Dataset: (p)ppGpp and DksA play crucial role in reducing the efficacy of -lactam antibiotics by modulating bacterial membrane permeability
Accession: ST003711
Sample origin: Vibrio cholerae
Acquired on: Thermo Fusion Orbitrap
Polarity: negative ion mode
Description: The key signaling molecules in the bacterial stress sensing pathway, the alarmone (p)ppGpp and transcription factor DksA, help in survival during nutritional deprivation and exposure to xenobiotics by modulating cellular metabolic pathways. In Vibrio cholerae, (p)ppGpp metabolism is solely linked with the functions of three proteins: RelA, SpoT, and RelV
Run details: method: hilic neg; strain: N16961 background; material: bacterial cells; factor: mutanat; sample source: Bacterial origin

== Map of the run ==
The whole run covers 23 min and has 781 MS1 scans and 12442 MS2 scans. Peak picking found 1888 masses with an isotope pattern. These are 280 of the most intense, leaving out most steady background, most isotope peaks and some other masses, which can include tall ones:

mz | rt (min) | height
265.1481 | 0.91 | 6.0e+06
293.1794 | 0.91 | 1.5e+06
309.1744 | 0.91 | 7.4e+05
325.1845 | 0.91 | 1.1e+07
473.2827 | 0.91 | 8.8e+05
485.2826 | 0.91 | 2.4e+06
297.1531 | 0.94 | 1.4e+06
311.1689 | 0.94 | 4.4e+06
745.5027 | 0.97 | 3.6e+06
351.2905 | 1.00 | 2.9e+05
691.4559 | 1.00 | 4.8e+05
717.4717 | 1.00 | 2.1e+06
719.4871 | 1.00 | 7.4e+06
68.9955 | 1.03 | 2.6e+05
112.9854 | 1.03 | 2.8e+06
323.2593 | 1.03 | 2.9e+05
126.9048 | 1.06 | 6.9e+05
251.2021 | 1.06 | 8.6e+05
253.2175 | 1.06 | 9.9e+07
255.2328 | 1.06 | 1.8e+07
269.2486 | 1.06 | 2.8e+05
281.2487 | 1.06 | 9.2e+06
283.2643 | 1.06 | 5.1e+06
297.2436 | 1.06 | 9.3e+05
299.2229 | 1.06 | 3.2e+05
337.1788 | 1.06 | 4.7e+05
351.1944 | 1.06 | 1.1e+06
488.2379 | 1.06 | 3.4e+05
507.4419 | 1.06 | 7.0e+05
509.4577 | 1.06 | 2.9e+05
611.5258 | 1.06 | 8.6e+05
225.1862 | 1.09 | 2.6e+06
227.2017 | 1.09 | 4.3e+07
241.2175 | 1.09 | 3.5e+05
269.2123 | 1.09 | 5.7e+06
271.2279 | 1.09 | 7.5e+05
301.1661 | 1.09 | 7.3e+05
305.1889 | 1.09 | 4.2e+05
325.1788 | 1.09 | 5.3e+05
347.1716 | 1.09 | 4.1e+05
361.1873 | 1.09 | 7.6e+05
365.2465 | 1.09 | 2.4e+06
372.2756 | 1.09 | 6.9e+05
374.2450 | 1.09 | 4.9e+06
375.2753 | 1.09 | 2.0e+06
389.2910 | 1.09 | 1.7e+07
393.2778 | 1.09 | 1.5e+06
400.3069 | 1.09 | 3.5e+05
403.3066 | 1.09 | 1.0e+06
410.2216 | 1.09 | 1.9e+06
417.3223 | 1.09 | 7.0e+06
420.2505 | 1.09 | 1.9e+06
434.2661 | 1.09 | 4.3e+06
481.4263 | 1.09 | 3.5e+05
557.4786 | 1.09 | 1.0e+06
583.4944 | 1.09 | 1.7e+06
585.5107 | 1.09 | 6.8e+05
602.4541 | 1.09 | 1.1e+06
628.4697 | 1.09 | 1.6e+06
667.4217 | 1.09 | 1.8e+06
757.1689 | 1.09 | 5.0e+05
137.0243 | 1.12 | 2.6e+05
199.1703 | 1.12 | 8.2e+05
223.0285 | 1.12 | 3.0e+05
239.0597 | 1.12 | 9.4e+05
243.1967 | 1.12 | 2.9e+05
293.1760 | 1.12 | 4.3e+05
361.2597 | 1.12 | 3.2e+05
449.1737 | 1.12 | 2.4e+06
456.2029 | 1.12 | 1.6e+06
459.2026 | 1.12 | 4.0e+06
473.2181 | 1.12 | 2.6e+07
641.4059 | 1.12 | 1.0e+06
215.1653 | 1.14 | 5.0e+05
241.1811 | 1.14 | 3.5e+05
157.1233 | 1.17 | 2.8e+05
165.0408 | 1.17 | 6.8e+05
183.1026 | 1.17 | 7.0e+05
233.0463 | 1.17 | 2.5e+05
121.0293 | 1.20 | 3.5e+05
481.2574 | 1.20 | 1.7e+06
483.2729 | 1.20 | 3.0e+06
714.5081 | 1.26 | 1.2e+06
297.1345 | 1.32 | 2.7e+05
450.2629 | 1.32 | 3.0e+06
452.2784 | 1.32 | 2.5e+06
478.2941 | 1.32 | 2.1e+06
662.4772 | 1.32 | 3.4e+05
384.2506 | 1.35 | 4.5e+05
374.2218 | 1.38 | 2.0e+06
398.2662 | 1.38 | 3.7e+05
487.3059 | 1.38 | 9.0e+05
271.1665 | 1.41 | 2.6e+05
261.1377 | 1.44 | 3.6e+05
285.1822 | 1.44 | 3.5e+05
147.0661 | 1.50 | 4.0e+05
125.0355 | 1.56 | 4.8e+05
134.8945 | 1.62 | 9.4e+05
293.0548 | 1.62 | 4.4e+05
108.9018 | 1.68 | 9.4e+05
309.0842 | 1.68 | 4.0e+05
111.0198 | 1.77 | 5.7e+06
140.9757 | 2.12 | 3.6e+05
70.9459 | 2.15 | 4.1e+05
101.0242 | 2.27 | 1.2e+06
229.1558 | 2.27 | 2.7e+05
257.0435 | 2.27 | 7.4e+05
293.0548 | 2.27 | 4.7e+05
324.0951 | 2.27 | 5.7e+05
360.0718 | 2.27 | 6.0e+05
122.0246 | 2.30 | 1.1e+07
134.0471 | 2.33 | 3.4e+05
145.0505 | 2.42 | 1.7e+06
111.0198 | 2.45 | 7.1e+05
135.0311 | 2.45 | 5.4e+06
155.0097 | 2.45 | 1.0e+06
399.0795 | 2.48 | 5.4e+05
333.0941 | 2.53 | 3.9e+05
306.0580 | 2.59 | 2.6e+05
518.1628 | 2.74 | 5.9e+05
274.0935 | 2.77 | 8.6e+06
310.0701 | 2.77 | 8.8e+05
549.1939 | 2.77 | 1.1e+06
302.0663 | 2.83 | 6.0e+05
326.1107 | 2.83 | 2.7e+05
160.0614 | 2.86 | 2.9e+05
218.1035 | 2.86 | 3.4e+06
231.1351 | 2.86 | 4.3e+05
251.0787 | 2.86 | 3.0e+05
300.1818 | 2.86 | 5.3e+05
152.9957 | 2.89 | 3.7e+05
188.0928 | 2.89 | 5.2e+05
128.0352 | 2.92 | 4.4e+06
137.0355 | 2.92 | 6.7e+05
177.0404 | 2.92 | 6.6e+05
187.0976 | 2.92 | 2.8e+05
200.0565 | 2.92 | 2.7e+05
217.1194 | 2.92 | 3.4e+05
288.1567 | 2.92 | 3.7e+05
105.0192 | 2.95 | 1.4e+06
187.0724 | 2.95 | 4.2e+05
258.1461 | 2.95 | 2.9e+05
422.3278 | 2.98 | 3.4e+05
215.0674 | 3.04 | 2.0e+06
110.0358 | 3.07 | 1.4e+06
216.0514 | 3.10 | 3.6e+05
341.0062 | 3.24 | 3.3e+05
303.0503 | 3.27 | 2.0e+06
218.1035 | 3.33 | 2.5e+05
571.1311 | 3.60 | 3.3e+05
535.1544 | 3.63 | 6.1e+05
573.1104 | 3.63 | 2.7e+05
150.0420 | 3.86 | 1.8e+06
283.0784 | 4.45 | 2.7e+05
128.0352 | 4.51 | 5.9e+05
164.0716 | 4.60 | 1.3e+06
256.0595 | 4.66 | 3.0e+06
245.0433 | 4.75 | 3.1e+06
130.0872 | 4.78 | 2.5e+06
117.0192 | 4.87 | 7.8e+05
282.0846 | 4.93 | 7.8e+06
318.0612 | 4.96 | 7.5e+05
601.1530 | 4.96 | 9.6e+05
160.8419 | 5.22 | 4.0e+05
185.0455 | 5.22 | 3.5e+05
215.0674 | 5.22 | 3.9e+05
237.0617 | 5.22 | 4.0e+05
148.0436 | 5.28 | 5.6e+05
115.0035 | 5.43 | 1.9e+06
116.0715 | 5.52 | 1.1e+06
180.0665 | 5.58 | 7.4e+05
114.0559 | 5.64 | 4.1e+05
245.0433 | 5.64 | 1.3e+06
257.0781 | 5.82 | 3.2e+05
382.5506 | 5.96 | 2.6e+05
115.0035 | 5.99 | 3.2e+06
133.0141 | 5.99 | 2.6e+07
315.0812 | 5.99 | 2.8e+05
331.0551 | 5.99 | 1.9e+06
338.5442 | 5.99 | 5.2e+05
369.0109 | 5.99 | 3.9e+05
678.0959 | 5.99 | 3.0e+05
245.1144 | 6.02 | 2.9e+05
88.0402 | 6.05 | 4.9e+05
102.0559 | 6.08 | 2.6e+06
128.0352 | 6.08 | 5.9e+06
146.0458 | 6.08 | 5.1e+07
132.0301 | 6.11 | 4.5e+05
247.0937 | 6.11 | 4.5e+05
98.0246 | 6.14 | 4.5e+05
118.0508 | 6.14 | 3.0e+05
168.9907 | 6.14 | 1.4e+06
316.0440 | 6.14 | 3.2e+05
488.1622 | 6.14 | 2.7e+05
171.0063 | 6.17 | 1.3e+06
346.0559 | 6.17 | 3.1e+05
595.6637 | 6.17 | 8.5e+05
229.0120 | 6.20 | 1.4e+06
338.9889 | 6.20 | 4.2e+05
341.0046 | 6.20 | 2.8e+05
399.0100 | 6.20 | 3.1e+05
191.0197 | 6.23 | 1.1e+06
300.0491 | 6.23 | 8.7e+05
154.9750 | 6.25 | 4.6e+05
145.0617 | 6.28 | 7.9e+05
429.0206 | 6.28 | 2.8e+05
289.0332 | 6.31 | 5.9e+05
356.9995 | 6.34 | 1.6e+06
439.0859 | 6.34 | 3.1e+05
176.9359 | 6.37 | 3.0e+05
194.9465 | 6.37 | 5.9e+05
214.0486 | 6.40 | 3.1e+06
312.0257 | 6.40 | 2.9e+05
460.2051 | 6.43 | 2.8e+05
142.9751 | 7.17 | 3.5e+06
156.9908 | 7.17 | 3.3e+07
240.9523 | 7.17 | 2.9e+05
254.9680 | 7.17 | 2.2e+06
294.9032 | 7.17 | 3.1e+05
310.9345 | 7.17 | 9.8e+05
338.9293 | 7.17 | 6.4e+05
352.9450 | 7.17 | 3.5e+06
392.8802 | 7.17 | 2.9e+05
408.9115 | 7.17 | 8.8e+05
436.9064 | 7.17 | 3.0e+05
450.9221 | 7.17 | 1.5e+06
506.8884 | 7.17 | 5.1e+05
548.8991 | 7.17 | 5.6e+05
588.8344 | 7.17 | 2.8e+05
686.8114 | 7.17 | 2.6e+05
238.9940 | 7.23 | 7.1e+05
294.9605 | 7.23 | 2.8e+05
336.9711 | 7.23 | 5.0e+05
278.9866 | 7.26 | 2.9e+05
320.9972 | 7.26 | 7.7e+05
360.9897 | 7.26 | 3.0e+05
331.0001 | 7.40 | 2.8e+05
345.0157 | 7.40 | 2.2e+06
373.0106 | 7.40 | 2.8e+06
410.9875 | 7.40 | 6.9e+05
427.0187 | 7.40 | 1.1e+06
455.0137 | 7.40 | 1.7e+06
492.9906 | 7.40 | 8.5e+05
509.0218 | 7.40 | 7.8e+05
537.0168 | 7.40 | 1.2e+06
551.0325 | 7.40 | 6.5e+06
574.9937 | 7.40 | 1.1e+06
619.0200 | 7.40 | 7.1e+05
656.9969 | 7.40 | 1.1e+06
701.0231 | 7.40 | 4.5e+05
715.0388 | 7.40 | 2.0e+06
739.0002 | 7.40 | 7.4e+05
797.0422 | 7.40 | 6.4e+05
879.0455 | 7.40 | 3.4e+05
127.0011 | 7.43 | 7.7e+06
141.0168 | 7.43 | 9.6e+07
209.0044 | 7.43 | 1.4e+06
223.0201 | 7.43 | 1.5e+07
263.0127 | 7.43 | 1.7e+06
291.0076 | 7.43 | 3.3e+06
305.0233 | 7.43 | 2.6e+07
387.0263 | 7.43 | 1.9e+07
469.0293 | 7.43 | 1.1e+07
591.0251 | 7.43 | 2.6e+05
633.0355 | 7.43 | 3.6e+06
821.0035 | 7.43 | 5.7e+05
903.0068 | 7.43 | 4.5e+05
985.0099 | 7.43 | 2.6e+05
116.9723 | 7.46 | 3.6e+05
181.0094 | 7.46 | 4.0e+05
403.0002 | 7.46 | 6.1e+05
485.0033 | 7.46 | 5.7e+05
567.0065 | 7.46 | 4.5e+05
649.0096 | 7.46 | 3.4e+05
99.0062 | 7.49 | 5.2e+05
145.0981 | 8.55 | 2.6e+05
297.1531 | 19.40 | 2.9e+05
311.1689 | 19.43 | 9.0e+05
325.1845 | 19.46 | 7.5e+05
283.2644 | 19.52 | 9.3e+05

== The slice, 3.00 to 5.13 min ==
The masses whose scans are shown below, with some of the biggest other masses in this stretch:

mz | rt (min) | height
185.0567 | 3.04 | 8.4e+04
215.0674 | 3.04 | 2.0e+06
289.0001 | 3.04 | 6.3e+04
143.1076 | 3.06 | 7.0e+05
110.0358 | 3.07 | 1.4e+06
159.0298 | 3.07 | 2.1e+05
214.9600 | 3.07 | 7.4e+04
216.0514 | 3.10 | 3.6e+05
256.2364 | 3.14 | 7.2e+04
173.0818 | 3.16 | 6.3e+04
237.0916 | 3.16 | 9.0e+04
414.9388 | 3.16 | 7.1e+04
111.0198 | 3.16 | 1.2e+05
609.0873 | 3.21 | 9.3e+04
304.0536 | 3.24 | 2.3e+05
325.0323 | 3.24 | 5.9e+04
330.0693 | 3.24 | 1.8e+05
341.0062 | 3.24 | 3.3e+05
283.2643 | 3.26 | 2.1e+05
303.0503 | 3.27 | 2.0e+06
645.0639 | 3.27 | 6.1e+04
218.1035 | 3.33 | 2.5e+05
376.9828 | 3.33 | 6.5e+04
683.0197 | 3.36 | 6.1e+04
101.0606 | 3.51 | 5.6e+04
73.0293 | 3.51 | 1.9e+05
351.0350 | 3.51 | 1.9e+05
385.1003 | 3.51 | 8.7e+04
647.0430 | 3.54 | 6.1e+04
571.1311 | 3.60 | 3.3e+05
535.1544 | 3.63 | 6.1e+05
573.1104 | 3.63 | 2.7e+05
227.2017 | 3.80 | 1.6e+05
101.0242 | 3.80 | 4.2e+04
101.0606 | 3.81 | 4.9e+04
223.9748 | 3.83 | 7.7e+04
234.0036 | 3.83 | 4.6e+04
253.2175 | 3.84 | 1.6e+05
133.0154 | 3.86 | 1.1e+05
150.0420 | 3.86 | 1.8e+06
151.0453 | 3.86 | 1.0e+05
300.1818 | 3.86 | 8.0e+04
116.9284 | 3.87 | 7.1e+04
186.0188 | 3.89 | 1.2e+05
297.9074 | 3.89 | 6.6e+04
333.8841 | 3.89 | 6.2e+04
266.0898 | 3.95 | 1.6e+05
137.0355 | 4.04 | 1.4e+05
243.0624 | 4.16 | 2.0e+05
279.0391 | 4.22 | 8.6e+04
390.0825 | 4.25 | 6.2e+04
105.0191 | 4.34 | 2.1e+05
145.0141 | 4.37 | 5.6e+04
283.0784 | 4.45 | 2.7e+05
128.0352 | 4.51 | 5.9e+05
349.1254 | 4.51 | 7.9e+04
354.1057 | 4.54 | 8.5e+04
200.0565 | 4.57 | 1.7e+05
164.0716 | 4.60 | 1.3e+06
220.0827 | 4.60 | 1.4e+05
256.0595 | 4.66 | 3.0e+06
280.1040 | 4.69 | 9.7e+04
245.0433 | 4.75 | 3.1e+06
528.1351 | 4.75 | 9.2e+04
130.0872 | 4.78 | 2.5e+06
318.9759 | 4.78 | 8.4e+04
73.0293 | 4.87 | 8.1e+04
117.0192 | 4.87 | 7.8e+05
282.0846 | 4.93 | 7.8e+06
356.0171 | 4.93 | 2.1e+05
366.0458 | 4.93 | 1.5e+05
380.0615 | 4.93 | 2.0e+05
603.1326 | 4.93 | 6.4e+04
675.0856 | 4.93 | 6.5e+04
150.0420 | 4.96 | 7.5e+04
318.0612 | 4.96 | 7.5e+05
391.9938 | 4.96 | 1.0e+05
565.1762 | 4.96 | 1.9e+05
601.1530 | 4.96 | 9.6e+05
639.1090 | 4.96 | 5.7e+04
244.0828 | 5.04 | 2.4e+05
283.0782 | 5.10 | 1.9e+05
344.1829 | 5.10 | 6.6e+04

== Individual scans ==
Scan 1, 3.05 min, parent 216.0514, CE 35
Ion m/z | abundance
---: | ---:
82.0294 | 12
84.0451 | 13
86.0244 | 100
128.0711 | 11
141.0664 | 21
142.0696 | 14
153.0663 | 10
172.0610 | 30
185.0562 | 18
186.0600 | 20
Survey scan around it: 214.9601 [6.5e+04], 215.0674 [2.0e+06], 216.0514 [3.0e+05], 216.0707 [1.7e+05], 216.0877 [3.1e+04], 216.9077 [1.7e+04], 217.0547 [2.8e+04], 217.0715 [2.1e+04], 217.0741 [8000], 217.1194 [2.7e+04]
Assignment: Ion C8H10NO6-, likely [M-H]- of C8H11NO6; structure open. Confidence 0.99. Class: Carboxylic acids and derivatives.
Assigned peaks:
- 82.0294 C4H4NO-
- 84.0451 C4H6NO-
- 86.0244 C3H4NO2-
- 128.0711 C6H10NO2-
- 172.0610 C7H10NO4-
Candidates for C8H11NO6 [M-H]-, with the chance of each:
- 2-(2-oxopropanoylamino)pentanedioic acid, CC(=O)C(=O)NC(CCC(=O)O)C(=O)O, p=0.14
- O=C(O)CCCNC(=O)C(=O)CC(=O)O (in silico), p=0.04
- not listed, p=0.82

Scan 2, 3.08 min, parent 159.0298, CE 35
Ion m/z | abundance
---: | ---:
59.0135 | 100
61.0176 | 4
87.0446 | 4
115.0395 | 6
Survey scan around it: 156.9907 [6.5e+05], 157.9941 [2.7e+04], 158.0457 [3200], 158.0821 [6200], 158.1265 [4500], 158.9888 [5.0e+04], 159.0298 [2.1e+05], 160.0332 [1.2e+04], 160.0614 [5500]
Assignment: Ion formula C6H7O5-; adduct and structure open. Confidence 1.00.
Assigned peaks:
- 59.0135 C2H3O2-
- 115.0395 C5H7O3-

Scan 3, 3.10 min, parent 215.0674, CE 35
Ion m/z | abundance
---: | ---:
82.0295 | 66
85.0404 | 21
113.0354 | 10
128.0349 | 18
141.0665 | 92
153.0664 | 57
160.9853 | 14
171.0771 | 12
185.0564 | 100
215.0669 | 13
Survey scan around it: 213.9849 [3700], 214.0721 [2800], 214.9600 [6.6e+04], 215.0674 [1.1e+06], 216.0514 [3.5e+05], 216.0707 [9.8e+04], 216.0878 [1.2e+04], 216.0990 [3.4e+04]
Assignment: Ion formula C8H11N2O5-; adduct and structure open. Confidence 1.00. Class: Carboxylic acids and derivatives.
Assigned peaks:
- 82.0295 C4H4NO-
- 85.0404 C3H5N2O-
- 113.0354 C4H5N2O2-
- 128.0349 C5H6NO3-
- 141.0665 C6H9N2O2-
- 153.0664 C7H9N2O2-
- 171.0771 C7H11N2O3-
- 185.0564 C7H9N2O4-
- 215.0669 precursor

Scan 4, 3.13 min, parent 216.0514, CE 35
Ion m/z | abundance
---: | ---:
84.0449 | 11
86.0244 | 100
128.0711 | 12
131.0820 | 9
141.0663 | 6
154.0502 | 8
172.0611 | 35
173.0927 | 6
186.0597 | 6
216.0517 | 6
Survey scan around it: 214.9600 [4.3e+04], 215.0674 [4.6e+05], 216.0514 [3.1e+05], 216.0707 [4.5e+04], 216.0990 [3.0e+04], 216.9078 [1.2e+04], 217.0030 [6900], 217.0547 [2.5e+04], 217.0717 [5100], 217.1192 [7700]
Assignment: Ion C8H10NO6-, likely [M-H]- of C8H11NO6; structure open. Confidence 0.97. Class: Carboxylic acids and derivatives.
Assigned peaks:
- 84.0449 C4H6NO-
- 86.0244 C3H4NO2-
- 128.0711 C6H10NO2-
- 154.0502 C7H8NO3-
- 172.0611 C7H10NO4-
- 216.0517 precursor
Candidates for C8H11NO6 [M-H]-, with the chance of each:
- 2-(2-oxopropanoylamino)pentanedioic acid, CC(=O)C(=O)NC(CCC(=O)O)C(=O)O, p=0.34
- O=C(O)CCCNC(=O)C(=O)CC(=O)O (in silico), p=0.13
- not listed, p=0.53

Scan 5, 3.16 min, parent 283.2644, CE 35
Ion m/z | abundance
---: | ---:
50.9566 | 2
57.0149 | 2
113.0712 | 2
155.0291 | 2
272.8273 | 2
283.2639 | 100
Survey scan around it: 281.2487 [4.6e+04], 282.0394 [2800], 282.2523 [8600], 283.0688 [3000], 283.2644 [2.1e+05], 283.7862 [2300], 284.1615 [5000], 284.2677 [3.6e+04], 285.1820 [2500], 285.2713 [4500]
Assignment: Ion formula probably C18H35O2-. A better scan would help confirm this.

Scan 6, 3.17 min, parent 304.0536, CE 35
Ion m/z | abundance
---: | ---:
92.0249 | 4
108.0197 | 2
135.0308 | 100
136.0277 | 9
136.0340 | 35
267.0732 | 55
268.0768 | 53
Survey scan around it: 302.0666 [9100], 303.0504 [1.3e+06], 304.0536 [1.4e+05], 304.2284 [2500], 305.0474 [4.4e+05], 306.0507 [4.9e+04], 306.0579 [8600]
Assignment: Ion C10H12ClN4O5-, likely [M-H]- of C10H13ClN4O5; structure open. The selected precursor is its M+1 isotope peak. Confidence 0.90.

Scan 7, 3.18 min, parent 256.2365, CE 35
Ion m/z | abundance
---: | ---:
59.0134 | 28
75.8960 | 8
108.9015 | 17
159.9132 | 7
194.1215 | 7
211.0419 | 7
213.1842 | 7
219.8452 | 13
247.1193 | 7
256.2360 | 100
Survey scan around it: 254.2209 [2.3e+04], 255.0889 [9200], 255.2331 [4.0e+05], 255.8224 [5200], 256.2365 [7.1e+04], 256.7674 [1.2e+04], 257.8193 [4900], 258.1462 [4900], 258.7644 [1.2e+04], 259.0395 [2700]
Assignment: Ion formula C16H31O2-; adduct and structure open. The selected precursor is its M+1 isotope peak.

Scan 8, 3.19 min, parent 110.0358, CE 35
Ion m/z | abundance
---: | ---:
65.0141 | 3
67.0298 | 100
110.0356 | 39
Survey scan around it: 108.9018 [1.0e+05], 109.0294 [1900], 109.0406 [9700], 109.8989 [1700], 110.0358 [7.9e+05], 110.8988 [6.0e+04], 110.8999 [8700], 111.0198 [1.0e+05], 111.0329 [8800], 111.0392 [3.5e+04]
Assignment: Ion formula probably C4H4N3O-. Confidence 0.63.
Assigned peaks:
- 67.0298 C3H3N2-
- 110.0356 precursor

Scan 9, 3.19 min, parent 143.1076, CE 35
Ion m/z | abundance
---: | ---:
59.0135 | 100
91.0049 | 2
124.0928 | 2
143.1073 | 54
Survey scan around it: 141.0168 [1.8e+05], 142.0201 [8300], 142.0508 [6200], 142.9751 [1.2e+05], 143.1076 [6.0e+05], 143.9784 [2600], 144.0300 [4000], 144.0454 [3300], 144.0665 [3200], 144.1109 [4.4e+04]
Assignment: Ion C8H15O2-, likely [M-H]- of C8H16O2; structure open. Confidence 0.74.
Assigned peaks:
- 59.0135 C2H3O2-
- 143.1073 precursor
Candidates for C8H16O2 [M-H]-, with the chance of each:
- Hexyl acetate, CCCCCCOC(C)=O, p=0.25
- not listed, p=0.75

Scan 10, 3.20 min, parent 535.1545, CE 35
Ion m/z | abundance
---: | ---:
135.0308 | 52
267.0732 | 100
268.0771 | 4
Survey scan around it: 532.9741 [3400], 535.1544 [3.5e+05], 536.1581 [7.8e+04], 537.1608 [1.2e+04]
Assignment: Ion formula C20H23N8O10-; adduct and structure open. Confidence 0.99. Class: Purine nucleosides.
Assigned peaks:
- 135.0308 C5H3N4O-

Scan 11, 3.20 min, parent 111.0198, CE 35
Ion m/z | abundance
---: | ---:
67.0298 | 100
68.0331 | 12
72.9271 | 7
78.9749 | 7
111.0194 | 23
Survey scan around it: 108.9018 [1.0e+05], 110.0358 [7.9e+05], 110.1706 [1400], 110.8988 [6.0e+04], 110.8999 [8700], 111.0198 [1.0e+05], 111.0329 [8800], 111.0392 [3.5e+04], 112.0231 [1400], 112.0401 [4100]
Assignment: Ion formula probably C4H3N2O2-. Confidence 0.68. The spectrum may be mixed.
Assigned peaks:
- 67.0298 C3H3N2-
- 111.0194 precursor

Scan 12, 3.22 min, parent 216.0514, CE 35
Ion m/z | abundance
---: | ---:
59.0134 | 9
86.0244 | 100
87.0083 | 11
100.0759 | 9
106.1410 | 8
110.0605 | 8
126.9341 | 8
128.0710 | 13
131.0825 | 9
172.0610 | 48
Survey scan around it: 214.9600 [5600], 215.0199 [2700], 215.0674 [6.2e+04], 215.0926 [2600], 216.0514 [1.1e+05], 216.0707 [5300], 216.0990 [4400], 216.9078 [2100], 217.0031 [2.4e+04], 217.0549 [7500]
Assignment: Ion C8H10NO6-, likely [M-H]- of C8H11NO6; structure open. Confidence 0.98. Class: Carboxylic acids and derivatives.
Assigned peaks:
- 59.0134 C2H3O2-
- 86.0244 C3H4NO2-
- 87.0083 C3H3O3-
- 100.0759 C5H10NO-
- 110.0605 C6H8NO-
- 128.0710 C6H10NO2-
- 172.0610 C7H10NO4-
Candidates for C8H11NO6 [M-H]-, with the chance of each:
- 2-(2-oxopropanoylamino)pentanedioic acid, CC(=O)C(=O)NC(CCC(=O)O)C(=O)O, p=0.34
- O=C(O)CCCNC(=O)C(=O)CC(=O)O (in silico), p=0.13
- not listed, p=0.53

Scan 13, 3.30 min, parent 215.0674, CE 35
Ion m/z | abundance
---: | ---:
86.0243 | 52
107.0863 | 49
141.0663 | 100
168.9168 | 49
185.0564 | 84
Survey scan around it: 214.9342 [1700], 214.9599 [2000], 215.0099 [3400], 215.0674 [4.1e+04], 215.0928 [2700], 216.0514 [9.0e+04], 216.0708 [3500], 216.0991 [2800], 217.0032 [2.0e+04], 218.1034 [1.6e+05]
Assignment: Ion formula C8H11N2O5-; adduct and structure open. Confidence 0.95. Class: Carboxylic acids and derivatives.
Assigned peaks:
- 86.0243 C3H4NO2-
- 141.0663 C6H9N2O2-
- 185.0564 C7H9N2O4-
Candidates for C8H12N2O5 [M-H]-, with the chance of each:
- O=C1CCC(C(=O)NC(CO)C(=O)O)N1, p=0.14
- C=C(NC(=O)C(CO)NC(C)=O)C(=O)O (in silico), p=0.05
- 3-[5-(hydroxymethyl)-3,6-dioxopiperazin-2-yl]propanoic acid, O=C(O)CCC1NC(=O)C(CO)NC1=O (in silico), p=0.04
- not listed, p=0.77

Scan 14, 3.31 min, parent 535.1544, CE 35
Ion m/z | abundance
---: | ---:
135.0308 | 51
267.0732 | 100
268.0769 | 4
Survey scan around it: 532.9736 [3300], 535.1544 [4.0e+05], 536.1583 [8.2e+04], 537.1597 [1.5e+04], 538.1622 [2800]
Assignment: Ion formula C20H23N8O10-; adduct and structure open. Confidence 0.99. Class: Purine nucleosides.
Assigned peaks:
- 135.0308 C5H3N4O-

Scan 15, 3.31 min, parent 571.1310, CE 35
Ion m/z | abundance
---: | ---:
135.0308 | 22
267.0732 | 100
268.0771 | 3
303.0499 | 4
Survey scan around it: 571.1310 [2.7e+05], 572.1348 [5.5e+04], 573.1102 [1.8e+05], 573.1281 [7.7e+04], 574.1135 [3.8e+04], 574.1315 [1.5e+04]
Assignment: Ion formula C20H24ClN8O10-; adduct and structure open. This ion alone may not settle the call. Confidence 0.97.
Assigned peaks:
- 135.0308 C5H3N4O-

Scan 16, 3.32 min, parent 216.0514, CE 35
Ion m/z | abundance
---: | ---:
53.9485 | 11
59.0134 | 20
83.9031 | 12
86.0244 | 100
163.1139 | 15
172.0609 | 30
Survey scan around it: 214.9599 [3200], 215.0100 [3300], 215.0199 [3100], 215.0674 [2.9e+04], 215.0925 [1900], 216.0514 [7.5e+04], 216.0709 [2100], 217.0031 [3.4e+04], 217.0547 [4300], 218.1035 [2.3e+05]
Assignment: Ion formula C8H10NO6-; adduct and structure open. Confidence 0.95.
Assigned peaks:
- 59.0134 C2H3O2-
- 86.0244 C3H4NO2-
- 172.0609 C7H10NO4-

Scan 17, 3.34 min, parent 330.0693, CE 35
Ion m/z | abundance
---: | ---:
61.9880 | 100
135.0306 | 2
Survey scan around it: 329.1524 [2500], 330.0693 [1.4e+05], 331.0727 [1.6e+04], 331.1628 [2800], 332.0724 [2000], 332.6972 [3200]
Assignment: Precursor ion composition C10H12N5O8-; no structure assigned.

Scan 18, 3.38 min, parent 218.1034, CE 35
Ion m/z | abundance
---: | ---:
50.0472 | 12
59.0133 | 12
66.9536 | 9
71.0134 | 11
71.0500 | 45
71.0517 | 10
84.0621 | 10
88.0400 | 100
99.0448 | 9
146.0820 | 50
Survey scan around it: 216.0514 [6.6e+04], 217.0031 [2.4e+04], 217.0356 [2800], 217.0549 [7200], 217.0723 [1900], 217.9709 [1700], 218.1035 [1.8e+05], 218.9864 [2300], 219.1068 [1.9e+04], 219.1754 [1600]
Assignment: Formula C9H17NO5, ion [M-H]-. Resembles pantothenic acid (OC(=O)CCNC(=O)C(O)C(C)(C)CO) but not peak for peak; possibly an isomer. Class: Organooxygen compounds.
Assigned peaks:
- 59.0133 C2H3O2-
- 71.0134 C3H3O2-
- 71.0500 C4H7O-
- 88.0400 C3H6NO2-
- 99.0448 C5H7O2-
- 146.0820 C6H12NO3-

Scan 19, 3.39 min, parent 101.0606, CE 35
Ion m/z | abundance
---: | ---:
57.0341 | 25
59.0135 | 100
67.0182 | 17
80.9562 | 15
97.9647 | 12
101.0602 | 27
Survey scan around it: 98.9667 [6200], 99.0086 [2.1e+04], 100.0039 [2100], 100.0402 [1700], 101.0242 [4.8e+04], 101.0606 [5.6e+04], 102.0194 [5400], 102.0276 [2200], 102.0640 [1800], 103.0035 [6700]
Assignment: Ion formula C5H9O2-; adduct and structure open. Confidence 0.91.
Assigned peaks:
- 57.0341 C3H5O-
- 59.0135 C2H3O2-
- 67.0182 C4H3O-
- 101.0602 precursor

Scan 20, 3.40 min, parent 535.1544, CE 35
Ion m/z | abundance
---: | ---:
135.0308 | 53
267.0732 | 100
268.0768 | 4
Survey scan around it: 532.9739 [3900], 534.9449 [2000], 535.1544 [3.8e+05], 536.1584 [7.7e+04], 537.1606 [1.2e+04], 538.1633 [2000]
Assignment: Ion formula C20H23N8O10-; adduct and structure open. Confidence 0.99. Class: Purine nucleosides.
Assigned peaks:
- 135.0308 C5H3N4O-

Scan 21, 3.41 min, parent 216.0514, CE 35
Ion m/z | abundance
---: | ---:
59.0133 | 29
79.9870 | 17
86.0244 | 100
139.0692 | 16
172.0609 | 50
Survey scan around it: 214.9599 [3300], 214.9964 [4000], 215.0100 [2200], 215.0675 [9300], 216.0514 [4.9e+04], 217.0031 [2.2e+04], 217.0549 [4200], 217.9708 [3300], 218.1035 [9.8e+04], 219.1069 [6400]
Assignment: Ion formula C8H10NO6-; adduct and structure open. Confidence 0.95.
Assigned peaks:
- 59.0133 C2H3O2-
- 86.0244 C3H4NO2-
- 172.0609 C7H10NO4-

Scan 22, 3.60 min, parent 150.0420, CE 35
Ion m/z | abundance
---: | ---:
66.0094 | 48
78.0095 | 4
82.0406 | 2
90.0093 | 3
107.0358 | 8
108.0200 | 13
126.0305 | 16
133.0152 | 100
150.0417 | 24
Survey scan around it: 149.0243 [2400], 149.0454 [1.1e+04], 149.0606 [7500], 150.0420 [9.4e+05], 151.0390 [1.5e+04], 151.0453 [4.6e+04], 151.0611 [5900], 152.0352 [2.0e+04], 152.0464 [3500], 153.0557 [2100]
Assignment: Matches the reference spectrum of guanine. Formula C5H5N5O, ion [M-H]-, structure Nc1nc2nc[nH]c2c(=O)[nH]1. Belongs to Imidazopyrimidines.
Assigned peaks:
- 78.0095 C3N3-
- 82.0406 C3H4N3-
- 90.0093 C4N3-
- 107.0358 C4H3N4-
- 108.0200 C4H2N3O-
- 150.0417 precursor

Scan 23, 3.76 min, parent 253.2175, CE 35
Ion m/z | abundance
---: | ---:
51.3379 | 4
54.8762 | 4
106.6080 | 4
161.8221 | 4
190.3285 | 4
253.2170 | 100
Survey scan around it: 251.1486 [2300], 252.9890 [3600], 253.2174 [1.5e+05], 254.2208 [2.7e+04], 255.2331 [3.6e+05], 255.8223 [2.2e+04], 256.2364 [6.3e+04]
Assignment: Ion formula probably C16H29O2-. A better scan would help confirm this.

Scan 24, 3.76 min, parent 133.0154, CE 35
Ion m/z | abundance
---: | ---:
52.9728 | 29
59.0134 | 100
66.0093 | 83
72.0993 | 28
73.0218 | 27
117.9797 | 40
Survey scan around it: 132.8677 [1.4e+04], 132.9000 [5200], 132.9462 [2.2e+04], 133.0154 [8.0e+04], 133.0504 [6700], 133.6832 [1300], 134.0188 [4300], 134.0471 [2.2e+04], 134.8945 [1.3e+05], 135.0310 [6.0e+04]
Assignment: Appears at about the same time as scan 22, which has this ion among its fragments, so it may be a piece broken off in the ion source. Without that clue: Ion formula C5HN4O-; adduct and structure open. A better scan would help confirm this.

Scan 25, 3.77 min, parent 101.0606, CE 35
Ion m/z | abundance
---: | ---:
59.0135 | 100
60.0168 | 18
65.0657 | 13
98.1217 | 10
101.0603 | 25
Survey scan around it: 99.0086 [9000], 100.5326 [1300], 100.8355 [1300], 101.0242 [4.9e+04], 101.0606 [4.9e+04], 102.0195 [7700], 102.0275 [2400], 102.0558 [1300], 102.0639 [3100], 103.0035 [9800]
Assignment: Ion C5H9O2-, likely [M-H]- of C5H10O2; structure open. Confidence 0.77. The spectrum may be mixed.
Assigned peaks:
- 59.0135 C2H3O2-
- 101.0603 precursor
Candidates for C5H10O2 [M-H]-, with the chance of each:
- Propyl acetate, CCCOC(C)=O, p=0.09
- Isopropyl acetate, CC(=O)OC(C)C, p=0.08
- Methyl butyrate, CCCC(=O)OC, p=0.05
- Tetrahydrofurfuryl alcohol, OCC1CCCO1, p=0.04
- not listed, p=0.74

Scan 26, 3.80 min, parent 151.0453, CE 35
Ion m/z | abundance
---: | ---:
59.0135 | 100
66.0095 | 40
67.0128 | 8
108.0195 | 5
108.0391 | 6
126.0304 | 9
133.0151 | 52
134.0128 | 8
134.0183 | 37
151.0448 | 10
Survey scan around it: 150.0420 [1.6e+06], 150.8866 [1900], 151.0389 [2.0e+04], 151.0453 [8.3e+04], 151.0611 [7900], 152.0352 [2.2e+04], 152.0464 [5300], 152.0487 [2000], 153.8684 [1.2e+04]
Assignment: Ion formula probably C5H4N5O-. The selected precursor is its M+1 isotope peak.

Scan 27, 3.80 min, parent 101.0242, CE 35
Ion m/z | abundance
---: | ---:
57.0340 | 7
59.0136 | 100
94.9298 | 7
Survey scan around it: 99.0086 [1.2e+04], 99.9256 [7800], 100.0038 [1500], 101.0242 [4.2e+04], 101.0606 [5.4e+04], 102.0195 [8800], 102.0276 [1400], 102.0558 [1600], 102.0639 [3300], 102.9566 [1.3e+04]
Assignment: Ion formula probably C4H5O3-. Confidence 0.89. The spectrum may be mixed.
Assigned peaks:
- 57.0340 C3H5O-
- 59.0136 C2H3O2-

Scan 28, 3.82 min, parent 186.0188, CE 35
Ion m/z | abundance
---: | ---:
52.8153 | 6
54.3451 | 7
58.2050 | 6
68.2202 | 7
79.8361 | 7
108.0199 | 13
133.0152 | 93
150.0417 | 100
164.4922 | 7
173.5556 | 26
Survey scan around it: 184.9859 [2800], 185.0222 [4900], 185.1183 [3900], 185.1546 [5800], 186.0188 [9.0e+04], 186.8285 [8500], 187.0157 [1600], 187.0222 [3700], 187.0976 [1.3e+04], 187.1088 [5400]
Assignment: This mass peaks at the same time as that of scan 22, and together they fit one molecule, C5H5N5O, as [M-H]- there and [M+Cl]- here. [M+Cl]- of C5H5N5O; best candidate, uncertain: guanine, Nc1nc(O)c2[nH]cnc2n1. Confidence 0.58.
Assigned peaks:
- 108.0199 C4H2N3O-
- 150.0417 C5H4N5O-
Candidates for C5H5N5O [M+Cl]-, with the chance of each:
- guanine, Nc1nc(O)c2[nH]cnc2n1, p=0.58
- not listed, p=0.42

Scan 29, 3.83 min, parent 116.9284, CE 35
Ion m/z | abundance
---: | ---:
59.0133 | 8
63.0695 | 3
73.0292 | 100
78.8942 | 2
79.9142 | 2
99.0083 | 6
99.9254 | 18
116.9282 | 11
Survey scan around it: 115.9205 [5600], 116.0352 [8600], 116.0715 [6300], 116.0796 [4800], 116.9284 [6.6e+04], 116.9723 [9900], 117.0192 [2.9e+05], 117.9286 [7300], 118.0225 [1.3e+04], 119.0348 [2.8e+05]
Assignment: Formula: undetermined. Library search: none. The spectrum may be mixed.

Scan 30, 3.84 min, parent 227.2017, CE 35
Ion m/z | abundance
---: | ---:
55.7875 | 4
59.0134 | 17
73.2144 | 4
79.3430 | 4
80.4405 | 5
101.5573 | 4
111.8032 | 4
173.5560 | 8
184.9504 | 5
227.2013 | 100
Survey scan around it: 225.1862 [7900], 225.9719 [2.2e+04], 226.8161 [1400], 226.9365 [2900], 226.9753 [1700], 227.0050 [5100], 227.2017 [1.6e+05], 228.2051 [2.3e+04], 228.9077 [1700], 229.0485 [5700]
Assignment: Ion formula C14H27O2-; adduct and structure open. A better scan would help confirm this.

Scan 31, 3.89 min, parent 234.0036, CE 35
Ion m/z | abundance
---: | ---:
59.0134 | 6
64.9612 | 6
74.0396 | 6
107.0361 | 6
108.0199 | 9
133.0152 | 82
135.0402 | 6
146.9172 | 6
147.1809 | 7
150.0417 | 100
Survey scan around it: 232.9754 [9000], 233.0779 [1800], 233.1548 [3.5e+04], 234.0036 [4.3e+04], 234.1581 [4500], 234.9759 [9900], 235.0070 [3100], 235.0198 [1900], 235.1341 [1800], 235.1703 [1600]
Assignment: Formula: undetermined. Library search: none.

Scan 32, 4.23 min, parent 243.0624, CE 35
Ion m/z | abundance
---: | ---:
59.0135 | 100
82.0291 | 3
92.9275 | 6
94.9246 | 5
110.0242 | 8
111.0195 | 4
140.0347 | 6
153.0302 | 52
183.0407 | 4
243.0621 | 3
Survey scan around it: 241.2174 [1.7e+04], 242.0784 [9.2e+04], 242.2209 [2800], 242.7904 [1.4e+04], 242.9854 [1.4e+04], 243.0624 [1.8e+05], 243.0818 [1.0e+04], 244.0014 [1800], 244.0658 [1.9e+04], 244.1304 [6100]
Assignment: Ion formula C9H11N2O6-; adduct and structure open. Confidence 1.00.
Assigned peaks:
- 59.0135 C2H3O2-
- 110.0242 C5H4NO2-
- 140.0347 C6H6NO3-
- 153.0302 C6H5N2O3-
- 183.0407 C7H7N2O4-
- 243.0621 precursor

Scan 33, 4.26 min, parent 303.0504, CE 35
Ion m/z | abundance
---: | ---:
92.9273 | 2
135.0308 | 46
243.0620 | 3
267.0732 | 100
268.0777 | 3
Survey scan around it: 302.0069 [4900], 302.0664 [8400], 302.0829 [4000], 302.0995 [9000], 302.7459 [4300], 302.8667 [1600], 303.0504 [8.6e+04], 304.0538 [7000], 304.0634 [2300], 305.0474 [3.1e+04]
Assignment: Ion C10H12ClN4O5-, likely [M+Cl]- of C10H12N4O5; structure open. Confidence 0.97.
Assigned peaks:
- 135.0308 C5H3N4O-
- 267.0732 C10H11N4O5-
Candidates for C10H12N4O5 [M+Cl]-, with the chance of each:
- Inosine, O=c1nc[nH]c2c1ncn2C1OC(CO)C(O)C1O, p=0.21
- Allopurinol riboside, OCC1OC(n2ncc3c(O)ncnc32)C(O)C1O, p=0.06
- not listed, p=0.73

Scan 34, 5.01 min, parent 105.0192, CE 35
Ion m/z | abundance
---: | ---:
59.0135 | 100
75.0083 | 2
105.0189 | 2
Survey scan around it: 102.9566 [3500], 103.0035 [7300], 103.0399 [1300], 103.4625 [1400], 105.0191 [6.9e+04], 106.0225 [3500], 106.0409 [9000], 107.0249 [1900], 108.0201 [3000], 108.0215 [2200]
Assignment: Ion formula C3H5O4-; adduct and structure open. Confidence 1.00.
Assigned peaks:
- 59.0135 C2H3O2-
- 105.0189 precursor

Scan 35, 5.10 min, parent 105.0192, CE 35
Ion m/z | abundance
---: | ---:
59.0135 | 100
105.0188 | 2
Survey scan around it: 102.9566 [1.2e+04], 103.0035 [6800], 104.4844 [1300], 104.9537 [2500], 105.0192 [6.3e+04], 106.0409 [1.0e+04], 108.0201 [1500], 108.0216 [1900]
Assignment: Ion formula C3H5O4-; adduct and structure open. Confidence 0.91.
Assigned peaks:
- 59.0135 C2H3O2-
- 105.0188 precursor

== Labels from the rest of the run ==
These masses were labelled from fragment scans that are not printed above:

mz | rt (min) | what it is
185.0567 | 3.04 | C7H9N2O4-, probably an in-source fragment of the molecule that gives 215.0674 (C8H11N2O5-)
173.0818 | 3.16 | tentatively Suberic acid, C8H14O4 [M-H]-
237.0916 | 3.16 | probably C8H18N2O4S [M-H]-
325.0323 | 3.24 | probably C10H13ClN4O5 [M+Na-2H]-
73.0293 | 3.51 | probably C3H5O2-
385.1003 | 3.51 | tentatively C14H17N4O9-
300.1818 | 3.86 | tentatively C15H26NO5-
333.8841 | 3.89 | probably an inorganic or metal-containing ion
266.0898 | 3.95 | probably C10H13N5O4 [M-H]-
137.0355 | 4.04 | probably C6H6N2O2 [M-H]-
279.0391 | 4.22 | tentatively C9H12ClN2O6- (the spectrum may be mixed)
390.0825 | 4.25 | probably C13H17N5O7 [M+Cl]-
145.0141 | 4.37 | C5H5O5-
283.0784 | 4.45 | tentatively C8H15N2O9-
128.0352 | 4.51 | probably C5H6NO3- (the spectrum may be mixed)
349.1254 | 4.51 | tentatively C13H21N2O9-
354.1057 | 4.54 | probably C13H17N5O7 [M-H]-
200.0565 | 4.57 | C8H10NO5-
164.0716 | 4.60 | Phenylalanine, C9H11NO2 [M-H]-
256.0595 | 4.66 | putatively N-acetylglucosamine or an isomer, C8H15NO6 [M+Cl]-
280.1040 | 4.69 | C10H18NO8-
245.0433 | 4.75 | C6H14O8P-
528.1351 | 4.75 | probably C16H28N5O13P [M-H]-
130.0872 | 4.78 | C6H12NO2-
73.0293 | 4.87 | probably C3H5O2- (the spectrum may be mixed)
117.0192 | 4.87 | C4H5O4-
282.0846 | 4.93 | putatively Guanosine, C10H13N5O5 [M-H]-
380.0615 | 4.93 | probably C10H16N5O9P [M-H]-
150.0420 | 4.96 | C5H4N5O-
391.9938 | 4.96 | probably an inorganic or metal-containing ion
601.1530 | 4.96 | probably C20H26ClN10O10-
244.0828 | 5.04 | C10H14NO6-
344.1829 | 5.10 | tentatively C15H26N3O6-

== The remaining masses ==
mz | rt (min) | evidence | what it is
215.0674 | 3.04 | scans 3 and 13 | C8H11N2O5-
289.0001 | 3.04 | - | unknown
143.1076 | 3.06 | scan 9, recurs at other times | probably C8H16O2 [M-H]- (perhaps background, or a peak's tail)
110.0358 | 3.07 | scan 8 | tentatively C4H4N3O-
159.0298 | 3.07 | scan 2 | C6H7O5-
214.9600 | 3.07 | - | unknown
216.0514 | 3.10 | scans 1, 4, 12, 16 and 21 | probably C8H11NO6 [M-H]-
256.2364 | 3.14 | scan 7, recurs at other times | perhaps an isotope peak of C16H31O2- (perhaps background, or a peak's tail)
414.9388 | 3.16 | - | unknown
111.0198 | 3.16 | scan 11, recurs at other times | tentatively C4H3N2O2- (the spectrum may be mixed) (perhaps background, or a peak's tail)
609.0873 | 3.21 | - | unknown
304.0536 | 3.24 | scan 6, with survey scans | probably an isotope peak of 303.0503
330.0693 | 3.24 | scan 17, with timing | probably [M+NO3]- of the molecule that gives 303.0503 (C10H12N4O5)
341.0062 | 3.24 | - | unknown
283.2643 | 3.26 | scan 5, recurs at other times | tentatively C18H35O2- (perhaps background, or a peak's tail)
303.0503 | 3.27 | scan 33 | probably C10H12N4O5 [M+Cl]-
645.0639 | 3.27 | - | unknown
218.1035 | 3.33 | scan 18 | tentatively pantothenic acid or an isomer, C9H17NO5 [M-H]-
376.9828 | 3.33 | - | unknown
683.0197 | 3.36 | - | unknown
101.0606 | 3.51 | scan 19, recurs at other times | C5H9O2- (perhaps background, or a peak's tail)
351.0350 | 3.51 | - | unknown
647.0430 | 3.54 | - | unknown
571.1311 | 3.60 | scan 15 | probably C20H24ClN8O10-
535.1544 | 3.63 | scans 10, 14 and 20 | C20H23N8O10-
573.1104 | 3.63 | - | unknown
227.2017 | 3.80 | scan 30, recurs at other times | probably C14H27O2- (perhaps background, or a peak's tail)
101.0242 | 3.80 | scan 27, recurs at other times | tentatively C4H5O3- (the spectrum may be mixed) (perhaps background, or a peak's tail)
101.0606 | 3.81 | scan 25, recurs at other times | probably C5H10O2 [M-H]- (the spectrum may be mixed) (perhaps background, or a peak's tail)
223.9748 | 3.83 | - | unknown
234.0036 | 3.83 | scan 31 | unknown
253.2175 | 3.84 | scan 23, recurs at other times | tentatively C16H29O2- (perhaps background, or a peak's tail)
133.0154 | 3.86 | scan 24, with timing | C5HN4O-, probably an in-source fragment of the molecule that gives 150.0420 (putatively guanine)
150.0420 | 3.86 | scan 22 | putatively guanine, C5H5N5O [M-H]-
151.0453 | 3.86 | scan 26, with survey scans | probably an isotope peak of 150.0420
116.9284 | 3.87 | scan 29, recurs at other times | unknown (perhaps background, or a peak's tail)
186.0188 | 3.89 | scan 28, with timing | probably [M+Cl]- of the molecule that gives 150.0420 (putatively guanine)
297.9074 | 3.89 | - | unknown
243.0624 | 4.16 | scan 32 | C9H11N2O6-
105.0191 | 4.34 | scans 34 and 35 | C3H5O4-
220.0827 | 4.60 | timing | probably [M-H]- of the molecule that gives 256.0595 (putatively N-acetylglucosamine or an isomer)
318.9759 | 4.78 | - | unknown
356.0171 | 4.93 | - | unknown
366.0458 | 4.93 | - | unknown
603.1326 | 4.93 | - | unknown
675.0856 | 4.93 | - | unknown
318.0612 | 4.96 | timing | probably [M+Cl]- of the molecule that gives 282.0846 (putatively Guanosine)
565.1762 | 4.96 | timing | probably [2M-H]- of the molecule that gives 282.0846 (putatively Guanosine)
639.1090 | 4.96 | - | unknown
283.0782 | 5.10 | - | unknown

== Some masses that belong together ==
- At 3.27 min, 2 masses probably come from one molecule, C10H12N4O5: 303.0503 [M+Cl]- and 330.0693 [M+NO3]-.
- At 3.86 min, 3 masses probably come from one molecule, putatively guanine (C5H5N5O): 150.0420 [M-H]-, 186.0188 [M+Cl]- and 133.0154 fragment.
- At 4.66 min, 2 masses probably come from one molecule, putatively N-acetylglucosamine or an isomer (C8H15NO6): 256.0595 [M+Cl]- and 220.0827 [M-H]-.
- At 4.93 min, 3 masses probably come from one molecule, putatively Guanosine (C10H13N5O5): 282.0846 [M-H]-, 318.0612 [M+Cl]- and 565.1762 [2M-H]-.